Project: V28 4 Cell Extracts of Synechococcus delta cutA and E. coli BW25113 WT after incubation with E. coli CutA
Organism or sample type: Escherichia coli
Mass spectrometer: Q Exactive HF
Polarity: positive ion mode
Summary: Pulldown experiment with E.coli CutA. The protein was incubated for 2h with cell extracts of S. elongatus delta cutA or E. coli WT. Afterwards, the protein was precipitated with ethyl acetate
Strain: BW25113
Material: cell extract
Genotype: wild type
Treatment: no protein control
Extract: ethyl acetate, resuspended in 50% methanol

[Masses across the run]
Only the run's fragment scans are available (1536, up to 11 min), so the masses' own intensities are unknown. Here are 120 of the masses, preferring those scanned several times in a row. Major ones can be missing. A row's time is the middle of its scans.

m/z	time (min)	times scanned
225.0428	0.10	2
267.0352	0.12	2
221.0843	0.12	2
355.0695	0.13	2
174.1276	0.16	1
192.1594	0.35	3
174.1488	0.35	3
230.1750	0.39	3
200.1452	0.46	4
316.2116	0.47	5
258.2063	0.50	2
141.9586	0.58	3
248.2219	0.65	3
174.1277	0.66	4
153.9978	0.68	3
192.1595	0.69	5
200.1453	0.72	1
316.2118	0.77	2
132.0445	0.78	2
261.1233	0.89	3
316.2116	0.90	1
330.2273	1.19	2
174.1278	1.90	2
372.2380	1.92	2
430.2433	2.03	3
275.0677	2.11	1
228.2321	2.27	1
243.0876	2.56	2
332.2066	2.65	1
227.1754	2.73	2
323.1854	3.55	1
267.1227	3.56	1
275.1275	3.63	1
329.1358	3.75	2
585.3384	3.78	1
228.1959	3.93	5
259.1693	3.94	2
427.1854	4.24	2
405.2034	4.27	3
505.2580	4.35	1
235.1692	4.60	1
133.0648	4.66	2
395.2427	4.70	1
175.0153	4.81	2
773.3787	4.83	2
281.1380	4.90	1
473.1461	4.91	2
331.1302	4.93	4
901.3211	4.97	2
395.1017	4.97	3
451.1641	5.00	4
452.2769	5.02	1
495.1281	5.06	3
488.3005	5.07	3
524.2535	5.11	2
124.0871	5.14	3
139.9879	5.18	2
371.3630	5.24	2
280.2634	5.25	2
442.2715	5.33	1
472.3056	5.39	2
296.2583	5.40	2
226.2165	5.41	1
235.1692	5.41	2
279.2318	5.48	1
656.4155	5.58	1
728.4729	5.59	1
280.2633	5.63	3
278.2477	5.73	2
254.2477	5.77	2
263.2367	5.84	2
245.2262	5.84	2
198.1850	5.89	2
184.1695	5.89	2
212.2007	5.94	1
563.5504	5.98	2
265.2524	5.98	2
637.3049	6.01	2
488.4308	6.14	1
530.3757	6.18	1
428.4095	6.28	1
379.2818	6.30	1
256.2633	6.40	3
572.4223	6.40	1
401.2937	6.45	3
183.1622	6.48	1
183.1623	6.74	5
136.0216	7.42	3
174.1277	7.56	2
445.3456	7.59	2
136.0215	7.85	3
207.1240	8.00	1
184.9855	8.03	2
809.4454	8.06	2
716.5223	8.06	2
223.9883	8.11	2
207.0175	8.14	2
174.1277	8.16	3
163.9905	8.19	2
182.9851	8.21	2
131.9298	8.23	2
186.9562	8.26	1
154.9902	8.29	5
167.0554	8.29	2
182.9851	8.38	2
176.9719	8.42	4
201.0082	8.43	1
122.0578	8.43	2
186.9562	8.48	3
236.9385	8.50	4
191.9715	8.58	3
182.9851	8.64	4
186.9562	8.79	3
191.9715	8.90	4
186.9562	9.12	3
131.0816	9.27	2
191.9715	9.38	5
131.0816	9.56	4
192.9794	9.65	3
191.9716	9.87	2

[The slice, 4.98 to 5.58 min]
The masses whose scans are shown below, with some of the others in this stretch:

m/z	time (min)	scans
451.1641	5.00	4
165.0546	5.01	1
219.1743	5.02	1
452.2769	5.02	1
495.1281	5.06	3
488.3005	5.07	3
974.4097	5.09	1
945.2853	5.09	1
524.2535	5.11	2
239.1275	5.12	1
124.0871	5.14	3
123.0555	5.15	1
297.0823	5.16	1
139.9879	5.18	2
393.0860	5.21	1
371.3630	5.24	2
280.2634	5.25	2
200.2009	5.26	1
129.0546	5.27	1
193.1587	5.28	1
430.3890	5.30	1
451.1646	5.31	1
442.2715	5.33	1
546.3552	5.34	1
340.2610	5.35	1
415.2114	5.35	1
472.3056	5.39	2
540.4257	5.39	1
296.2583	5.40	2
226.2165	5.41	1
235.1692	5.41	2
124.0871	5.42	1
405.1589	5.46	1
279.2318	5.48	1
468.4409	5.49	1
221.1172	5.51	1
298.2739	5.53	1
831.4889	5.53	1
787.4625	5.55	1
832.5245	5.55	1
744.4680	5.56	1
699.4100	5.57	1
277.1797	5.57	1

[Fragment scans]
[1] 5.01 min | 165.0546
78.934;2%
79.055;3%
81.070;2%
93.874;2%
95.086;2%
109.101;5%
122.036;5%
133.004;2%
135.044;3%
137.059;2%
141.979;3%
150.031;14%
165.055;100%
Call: Composition C9H9O3+; not identified further. Estimated probability 1.00.
Peaks:
165.055 C9H9O3+ (precursor)
150.031 C8H6O3+•
137.059 C8H9O2+ (CO lost)
135.044 C8H7O2+ (CH2O lost)
122.036 C7H6O2+•
81.070 C6H9+ (C3O3 lost)
79.055 C6H7+ (C3H2O3 lost)

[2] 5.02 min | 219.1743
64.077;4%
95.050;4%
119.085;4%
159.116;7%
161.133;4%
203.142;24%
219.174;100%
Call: Composition C15H23O+; not identified further. A better scan would help confirm this.

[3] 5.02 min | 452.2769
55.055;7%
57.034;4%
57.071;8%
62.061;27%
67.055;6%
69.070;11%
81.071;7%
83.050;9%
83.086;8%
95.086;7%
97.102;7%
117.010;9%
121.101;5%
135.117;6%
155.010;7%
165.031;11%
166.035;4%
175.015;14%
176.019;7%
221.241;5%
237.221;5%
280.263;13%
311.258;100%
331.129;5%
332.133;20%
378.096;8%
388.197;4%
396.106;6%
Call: LPE 16:1, C21H42NO7P, [M+H]+; lysophosphatidylethanolamine by its class-specific fragments.
Peaks:
280.263 C18H34NO+
237.221 C16H29O+
175.015 C6H8O4P+
165.031 C5H10O4P+
155.010 C3H8O5P+
135.117 C10H15+
121.101 C9H13+
97.102 C7H13+
95.086 C7H11+
83.086 C6H11+
83.050 C5H7O+
81.071 C6H9+
69.070 C5H9+
67.055 C5H7+
62.061 C2H8NO+
57.071 C4H9+
57.034 C3H5O+
55.055 C4H7+

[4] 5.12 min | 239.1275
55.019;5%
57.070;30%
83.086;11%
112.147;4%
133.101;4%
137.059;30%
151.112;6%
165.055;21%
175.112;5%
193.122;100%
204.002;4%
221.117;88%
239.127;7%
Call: C13H19O4+; most likely C13H18O4 as [M+H]+. No structure assigned. Estimated probability 0.97.
Peaks:
239.127 C13H19O4+ (precursor)
221.117 C13H17O3+ (H2O lost)
193.122 C12H17O2+ (CH2O2 lost)
175.112 C12H15O+ (CH2O2 + H2O lost)
165.055 C9H9O3+ (C4H10O lost)
151.112 C10H15O+ (C3H4O3 lost)
137.059 C8H9O2+
133.101 C10H13+
83.086 C6H11+
57.070 C4H9+
55.019 C3H3O+

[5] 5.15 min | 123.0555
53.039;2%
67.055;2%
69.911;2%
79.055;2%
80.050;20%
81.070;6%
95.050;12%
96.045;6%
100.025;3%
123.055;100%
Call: Likely Nicotinamide, NC(=O)c1cccnc1 (C6H6N2O, [M+H]+). Estimated probability 0.82. Class: Pyridines and derivatives.
Peaks:
123.055 C6H7N2O+ (precursor)
96.045 C5H6NO+ (HCN lost)
80.050 C5H6N+ (HNCO lost)
67.055 C5H7+ (CN2O lost)
53.039 C4H5+ (C2H2N2O lost)
Ranked candidates for C6H6N2O [M+H]+:
Nicotinamide, NC(=O)c1cccnc1 (0.82)
other (0.18)

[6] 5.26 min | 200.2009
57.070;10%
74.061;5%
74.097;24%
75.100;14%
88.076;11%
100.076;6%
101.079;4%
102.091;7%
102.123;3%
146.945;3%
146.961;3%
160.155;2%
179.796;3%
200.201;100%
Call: C12H26NO+; most likely C12H25NO as [M+H]+. No structure assigned. Estimated probability 0.90.
Peaks:
200.201 C12H26NO+ (precursor)
102.091 C5H12NO+ (C7H14 lost)
100.076 C5H10NO+
88.076 C4H10NO+
74.097 C4H12N+
74.061 C3H8NO+
57.070 C4H9+
Ranked candidates for C12H25NO [M+H]+:
N,N-diethyloctanamide, CCCCCCCC(=O)N(CC)CC (0.23)
Dodecanamide, CCCCCCCCCCCC(N)=O (0.04)
other (0.73)

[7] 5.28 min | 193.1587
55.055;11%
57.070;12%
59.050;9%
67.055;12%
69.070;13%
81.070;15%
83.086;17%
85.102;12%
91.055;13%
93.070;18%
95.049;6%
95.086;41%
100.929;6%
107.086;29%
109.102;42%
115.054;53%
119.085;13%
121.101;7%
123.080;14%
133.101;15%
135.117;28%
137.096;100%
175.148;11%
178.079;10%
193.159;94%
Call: C13H21O+; most likely C13H20O as [M+H]+. No structure assigned. Estimated probability 0.77.
Peaks:
193.159 C13H21O+ (precursor)
175.148 C13H19+ (H2O lost)
137.096 C9H13O+ (C4H8 lost)
135.117 C10H15+ (C3H6O lost)
133.101 C10H13+ (C3H8O lost)
123.080 C8H11O+ (C5H10 lost)
121.101 C9H13+ (C4H8O lost)
119.085 C9H11+ (C4H10O lost)
109.102 C8H13+ (C5H8O lost)
107.086 C8H11+ (C5H10O lost)
95.086 C7H11+ (C6H10O lost)
95.049 C6H7O+ (C7H14 lost)
93.070 C7H9+
91.055 C7H7+
85.102 C6H13+
83.086 C6H11+
81.070 C6H9+
69.070 C5H9+
67.055 C5H7+
59.050 C3H7O+
57.070 C4H9+
55.055 C4H7+
Ranked candidates for C13H20O [M+H]+:
beta-ionone, CC(=O)C=CC1=C(C)CCCC1(C)C (0.29)
2-methyl-3-(2,6,6-trimethylcyclohex-2-en-1-yl)prop-2-enal, CC(C=O)=CC1C(C)=CCCC1(C)C (0.04)
3a,6-dimethyl-6a-propan-2-yl-3,4-dihydro-1H-pentalen-2-one, CC1=CCC2(C)CC(=O)CC12C(C)C (0.04)
CC(C)=C1CCC2(C)CC(=O)CC12C (0.03)
other (0.60)

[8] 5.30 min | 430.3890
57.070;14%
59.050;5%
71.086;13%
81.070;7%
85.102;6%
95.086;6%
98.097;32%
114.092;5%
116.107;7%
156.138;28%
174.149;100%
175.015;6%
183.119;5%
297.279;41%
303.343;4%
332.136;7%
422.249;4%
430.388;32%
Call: C25H52NO4+; most likely C25H51NO4 as [M+H]+. No structure assigned. Estimated probability 0.93. Class: Fatty Acyls.
Peaks:
430.388 C25H52NO4+ (precursor)
297.279 C19H37O2+
174.149 C9H20NO2+
156.138 C9H18NO+
116.107 C6H14NO+
114.092 C6H12NO+
98.097 C6H12N+
95.086 C7H11+
85.102 C6H13+
81.070 C6H9+
71.086 C5H11+
59.050 C3H7O+
57.070 C4H9+
Ranked candidates for C25H51NO4 [M+H]+:
CCCCCCCCCCCCCCCC(=O)OC(C)CN(CC(C)O)CC(C)O (in silico) (0.17)
other (0.83)

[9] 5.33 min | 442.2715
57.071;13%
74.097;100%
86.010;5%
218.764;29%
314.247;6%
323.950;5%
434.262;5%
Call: Fragments with one fitting formula: 74.097 C4H12N+. Ranked ion formulas (unconfirmed): C23H41NO5P+ 0.18. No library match.

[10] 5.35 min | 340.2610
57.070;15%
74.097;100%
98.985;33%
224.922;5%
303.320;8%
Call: Fragments with one fitting formula: 74.097 C4H12N+, 57.070 C4H9+. Ranked ion formulas (unconfirmed): C21H35NNaO+ 0.08. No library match.

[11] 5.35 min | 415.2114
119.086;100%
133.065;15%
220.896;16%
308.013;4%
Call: Composition C24H31O6+; not identified further. Estimated probability 0.95.
Peaks:
133.065 C9H9O+
119.086 C9H11+
Ranked candidates:
Dimethyldibenzylidene sorbitol, Cc1ccc(C2OC3COC(c4ccc(C)c(C)c4)OC3C(C(O)CO)O2)cc1C as [M+H]+ (0.12)
Schizandrin, COc1cc2c(c(OC)c1OC)-c1c(cc(OC)c(OC)c1OC)CC(C)(O)C(C)C2 as [M+H-H2O]+ (0.06)
CCc1ccc(C2OC3COC(c4ccc(CC)cc4)OC3C(C(O)CO)O2)cc1 as [M+H]+ (0.05)
other (0.77)

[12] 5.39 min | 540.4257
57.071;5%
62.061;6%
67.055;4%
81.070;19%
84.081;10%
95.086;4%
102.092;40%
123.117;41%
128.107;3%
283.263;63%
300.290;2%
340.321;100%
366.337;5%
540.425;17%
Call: Composition C31H58NO6+; not identified further. Estimated probability 0.99.
Peaks:
540.425 C31H58NO6+ (precursor)
366.337 C23H44NO2+
340.321 C21H42NO2+
283.263 C18H35O2+
123.117 C9H15+
102.092 C5H12NO+
95.086 C7H11+
84.081 C5H10N+
81.070 C6H9+
62.061 C2H8NO+
57.071 C4H9+

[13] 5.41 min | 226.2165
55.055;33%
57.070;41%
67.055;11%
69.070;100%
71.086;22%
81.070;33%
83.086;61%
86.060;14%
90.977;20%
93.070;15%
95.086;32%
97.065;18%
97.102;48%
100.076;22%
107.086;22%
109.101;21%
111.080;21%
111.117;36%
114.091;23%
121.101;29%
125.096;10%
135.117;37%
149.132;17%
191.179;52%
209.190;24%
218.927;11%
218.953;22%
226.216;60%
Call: Composition C14H28NO+; not identified further. Estimated probability 1.00. Class: Fatty Acyls.
Peaks:
226.216 C14H28NO+ (precursor)
209.190 C14H25O+ (NH3 lost)
191.179 C14H23+ (H2O + NH3 lost)
149.132 C11H17+
125.096 C8H13O+
121.101 C9H13+
114.091 C6H12NO+
111.117 C8H15+
111.080 C7H11O+
109.101 C8H13+
107.086 C8H11+
100.076 C5H10NO+
97.102 C7H13+
97.065 C6H9O+
95.086 C7H11+
93.070 C7H9+
86.060 C4H8NO+
83.086 C6H11+
81.070 C6H9+
71.086 C5H11+
69.070 C5H9+
67.055 C5H7+
57.070 C4H9+
55.055 C4H7+

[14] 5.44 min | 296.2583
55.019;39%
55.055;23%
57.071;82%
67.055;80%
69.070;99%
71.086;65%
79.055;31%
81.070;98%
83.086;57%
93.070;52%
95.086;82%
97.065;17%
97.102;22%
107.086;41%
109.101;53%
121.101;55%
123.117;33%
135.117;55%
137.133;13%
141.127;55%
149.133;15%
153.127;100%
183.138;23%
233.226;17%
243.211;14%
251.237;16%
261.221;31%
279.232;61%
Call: Composition C18H34NO2+; not identified further. Estimated probability 1.00.
Peaks:
279.232 C18H31O2+ (NH3 lost)
261.221 C18H29O+ (H2O + NH3 lost)
251.237 C17H31O+ (CH3NO lost)
243.211 C18H27+ (2 H2O + NH3 lost)
233.226 C17H29+ (CH5NO2 lost)
183.138 C11H19O2+
153.127 C10H17O+
149.133 C11H17+
141.127 C9H17O+
137.133 C10H17+
135.117 C10H15+
123.117 C9H15+
121.101 C9H13+
109.101 C8H13+
107.086 C8H11+
97.102 C7H13+
97.065 C6H9O+
95.086 C7H11+
93.070 C7H9+
83.086 C6H11+
81.070 C6H9+
79.055 C6H7+
71.086 C5H11+
69.070 C5H9+
67.055 C5H7+
57.071 C4H9+
55.055 C4H7+
55.019 C3H3O+

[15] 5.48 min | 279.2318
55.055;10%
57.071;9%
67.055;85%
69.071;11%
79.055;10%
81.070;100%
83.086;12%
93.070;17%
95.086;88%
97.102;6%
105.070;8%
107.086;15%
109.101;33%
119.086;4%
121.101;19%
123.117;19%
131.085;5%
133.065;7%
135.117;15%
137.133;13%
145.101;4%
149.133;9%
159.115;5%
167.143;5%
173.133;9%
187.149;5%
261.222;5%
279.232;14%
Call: Composition C18H31O2+; not identified further. Estimated probability 1.00.
Peaks:
279.232 C18H31O2+ (precursor)
261.222 C18H29O+ (H2O lost)
167.143 C11H19O+
149.133 C11H17+
145.101 C11H13+
137.133 C10H17+
135.117 C10H15+
133.065 C9H9O+
131.085 C10H11+
123.117 C9H15+
121.101 C9H13+
119.086 C9H11+
109.101 C8H13+
107.086 C8H11+
105.070 C8H9+
97.102 C7H13+
95.086 C7H11+
93.070 C7H9+
83.086 C6H11+
81.070 C6H9+
79.055 C6H7+
69.071 C5H9+
67.055 C5H7+
57.071 C4H9+
55.055 C4H7+

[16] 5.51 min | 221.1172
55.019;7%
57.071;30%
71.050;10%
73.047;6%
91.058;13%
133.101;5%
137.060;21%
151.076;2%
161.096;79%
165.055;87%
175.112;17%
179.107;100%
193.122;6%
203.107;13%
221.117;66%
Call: C13H17O3+; most likely C13H16O3 as [M+H]+. No structure assigned. Estimated probability 0.77.
Peaks:
221.117 C13H17O3+ (precursor)
203.107 C13H15O2+ (H2O lost)
193.122 C12H17O2+ (CO lost)
179.107 C11H15O2+ (C2H2O lost)
175.112 C12H15O+ (CH2O2 lost)
165.055 C9H9O3+ (C4H8 lost)
161.096 C11H13O+ (C2H4O2 lost)
137.060 C8H9O2+ (C5H8O lost)
133.101 C10H13+ (C3H4O3 lost)
71.050 C4H7O+
57.071 C4H9+
55.019 C3H3O+
Ranked candidates for C13H16O3 [M+H]+:
1-(5-Acetyl-2-hydroxyphenyl)-3-methylbutan-1-one, CC(=O)c1ccc(O)c(C(=O)CC(C)C)c1 (0.11)
7-tert-butyl-1-oxaspiro[4.5]deca-6,9-diene-2,8-dione, CC(C)(C)C1=CC2(C=CC1=O)CCC(=O)O2 (0.03)
other (0.86)

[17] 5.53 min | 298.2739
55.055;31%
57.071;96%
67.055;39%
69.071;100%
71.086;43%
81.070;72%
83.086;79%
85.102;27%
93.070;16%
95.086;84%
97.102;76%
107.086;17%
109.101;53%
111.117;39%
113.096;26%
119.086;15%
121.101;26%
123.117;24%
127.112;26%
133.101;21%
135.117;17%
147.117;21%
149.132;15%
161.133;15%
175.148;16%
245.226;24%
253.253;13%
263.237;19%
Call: Composition C18H36NO2+; not identified further. Estimated probability 1.00.
Peaks:
263.237 C18H31O+ (H2O + NH3 lost)
253.253 C17H33O+ (CH3NO lost)
245.226 C18H29+ (2 H2O + NH3 lost)
161.133 C12H17+
149.132 C11H17+
147.117 C11H15+
135.117 C10H15+
133.101 C10H13+
127.112 C8H15O+
123.117 C9H15+
121.101 C9H13+
119.086 C9H11+
113.096 C7H13O+
111.117 C8H15+
109.101 C8H13+
107.086 C8H11+
97.102 C7H13+
95.086 C7H11+
93.070 C7H9+
85.102 C6H13+
83.086 C6H11+
81.070 C6H9+
71.086 C5H11+
69.071 C5H9+
67.055 C5H7+
57.071 C4H9+
55.055 C4H7+

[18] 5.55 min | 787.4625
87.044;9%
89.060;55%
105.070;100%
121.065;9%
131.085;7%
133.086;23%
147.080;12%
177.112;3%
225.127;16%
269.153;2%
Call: Fragments with one fitting formula: 147.080 C10H11O+, 133.086 C6H13O3+, 121.065 C8H9O+, 105.070 C8H9+, 89.060 C4H9O2+, 87.044 C4H7O2+. No formula scored well. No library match.

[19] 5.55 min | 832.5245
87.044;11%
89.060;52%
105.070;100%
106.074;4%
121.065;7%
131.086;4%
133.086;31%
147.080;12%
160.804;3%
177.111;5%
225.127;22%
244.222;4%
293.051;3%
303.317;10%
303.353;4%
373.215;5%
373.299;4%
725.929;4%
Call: Fragments with one fitting formula: 147.080 C10H11O+, 133.086 C6H13O3+, 121.065 C8H9O+, 105.070 C8H9+, 89.060 C4H9O2+, 87.044 C4H7O2+. No formula scored well. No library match.

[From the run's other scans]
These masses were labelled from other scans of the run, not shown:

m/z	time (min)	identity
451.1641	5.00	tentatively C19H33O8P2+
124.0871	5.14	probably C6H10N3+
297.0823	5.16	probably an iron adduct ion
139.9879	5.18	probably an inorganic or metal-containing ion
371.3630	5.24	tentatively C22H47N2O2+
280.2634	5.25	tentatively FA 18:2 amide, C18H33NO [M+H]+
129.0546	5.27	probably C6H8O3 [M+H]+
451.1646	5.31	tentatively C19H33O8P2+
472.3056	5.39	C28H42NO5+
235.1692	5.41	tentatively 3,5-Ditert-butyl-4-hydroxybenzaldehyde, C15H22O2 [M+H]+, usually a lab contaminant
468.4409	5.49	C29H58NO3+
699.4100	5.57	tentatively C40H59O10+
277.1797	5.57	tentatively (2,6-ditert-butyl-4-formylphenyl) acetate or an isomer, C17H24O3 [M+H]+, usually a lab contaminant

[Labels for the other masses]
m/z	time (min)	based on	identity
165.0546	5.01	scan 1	C9H9O3+
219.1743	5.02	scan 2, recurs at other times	probably C15H23O+ (perhaps background, or a peak's tail)
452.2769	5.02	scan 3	LPE 16:1, C21H42NO7P [M+H]+
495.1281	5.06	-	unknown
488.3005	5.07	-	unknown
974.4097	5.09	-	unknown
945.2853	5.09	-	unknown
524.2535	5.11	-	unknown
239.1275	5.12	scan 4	probably C13H18O4 [M+H]+
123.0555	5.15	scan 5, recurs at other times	likely Nicotinamide, C6H6N2O [M+H]+ (perhaps background, or a peak's tail)
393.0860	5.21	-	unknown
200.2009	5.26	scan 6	probably C12H25NO [M+H]+
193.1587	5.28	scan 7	probably C13H20O [M+H]+
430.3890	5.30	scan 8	probably C25H51NO4 [M+H]+
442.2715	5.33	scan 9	unknown
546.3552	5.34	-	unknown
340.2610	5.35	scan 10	unknown
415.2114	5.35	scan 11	C24H31O6+
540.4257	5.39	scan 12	C31H58NO6+
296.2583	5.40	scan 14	C18H34NO2+
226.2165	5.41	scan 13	C14H28NO+
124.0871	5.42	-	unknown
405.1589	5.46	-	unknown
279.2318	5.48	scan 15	C18H31O2+
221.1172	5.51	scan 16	probably C13H16O3 [M+H]+
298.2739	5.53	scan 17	C18H36NO2+
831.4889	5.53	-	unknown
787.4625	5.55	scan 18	unknown
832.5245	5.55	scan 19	unknown
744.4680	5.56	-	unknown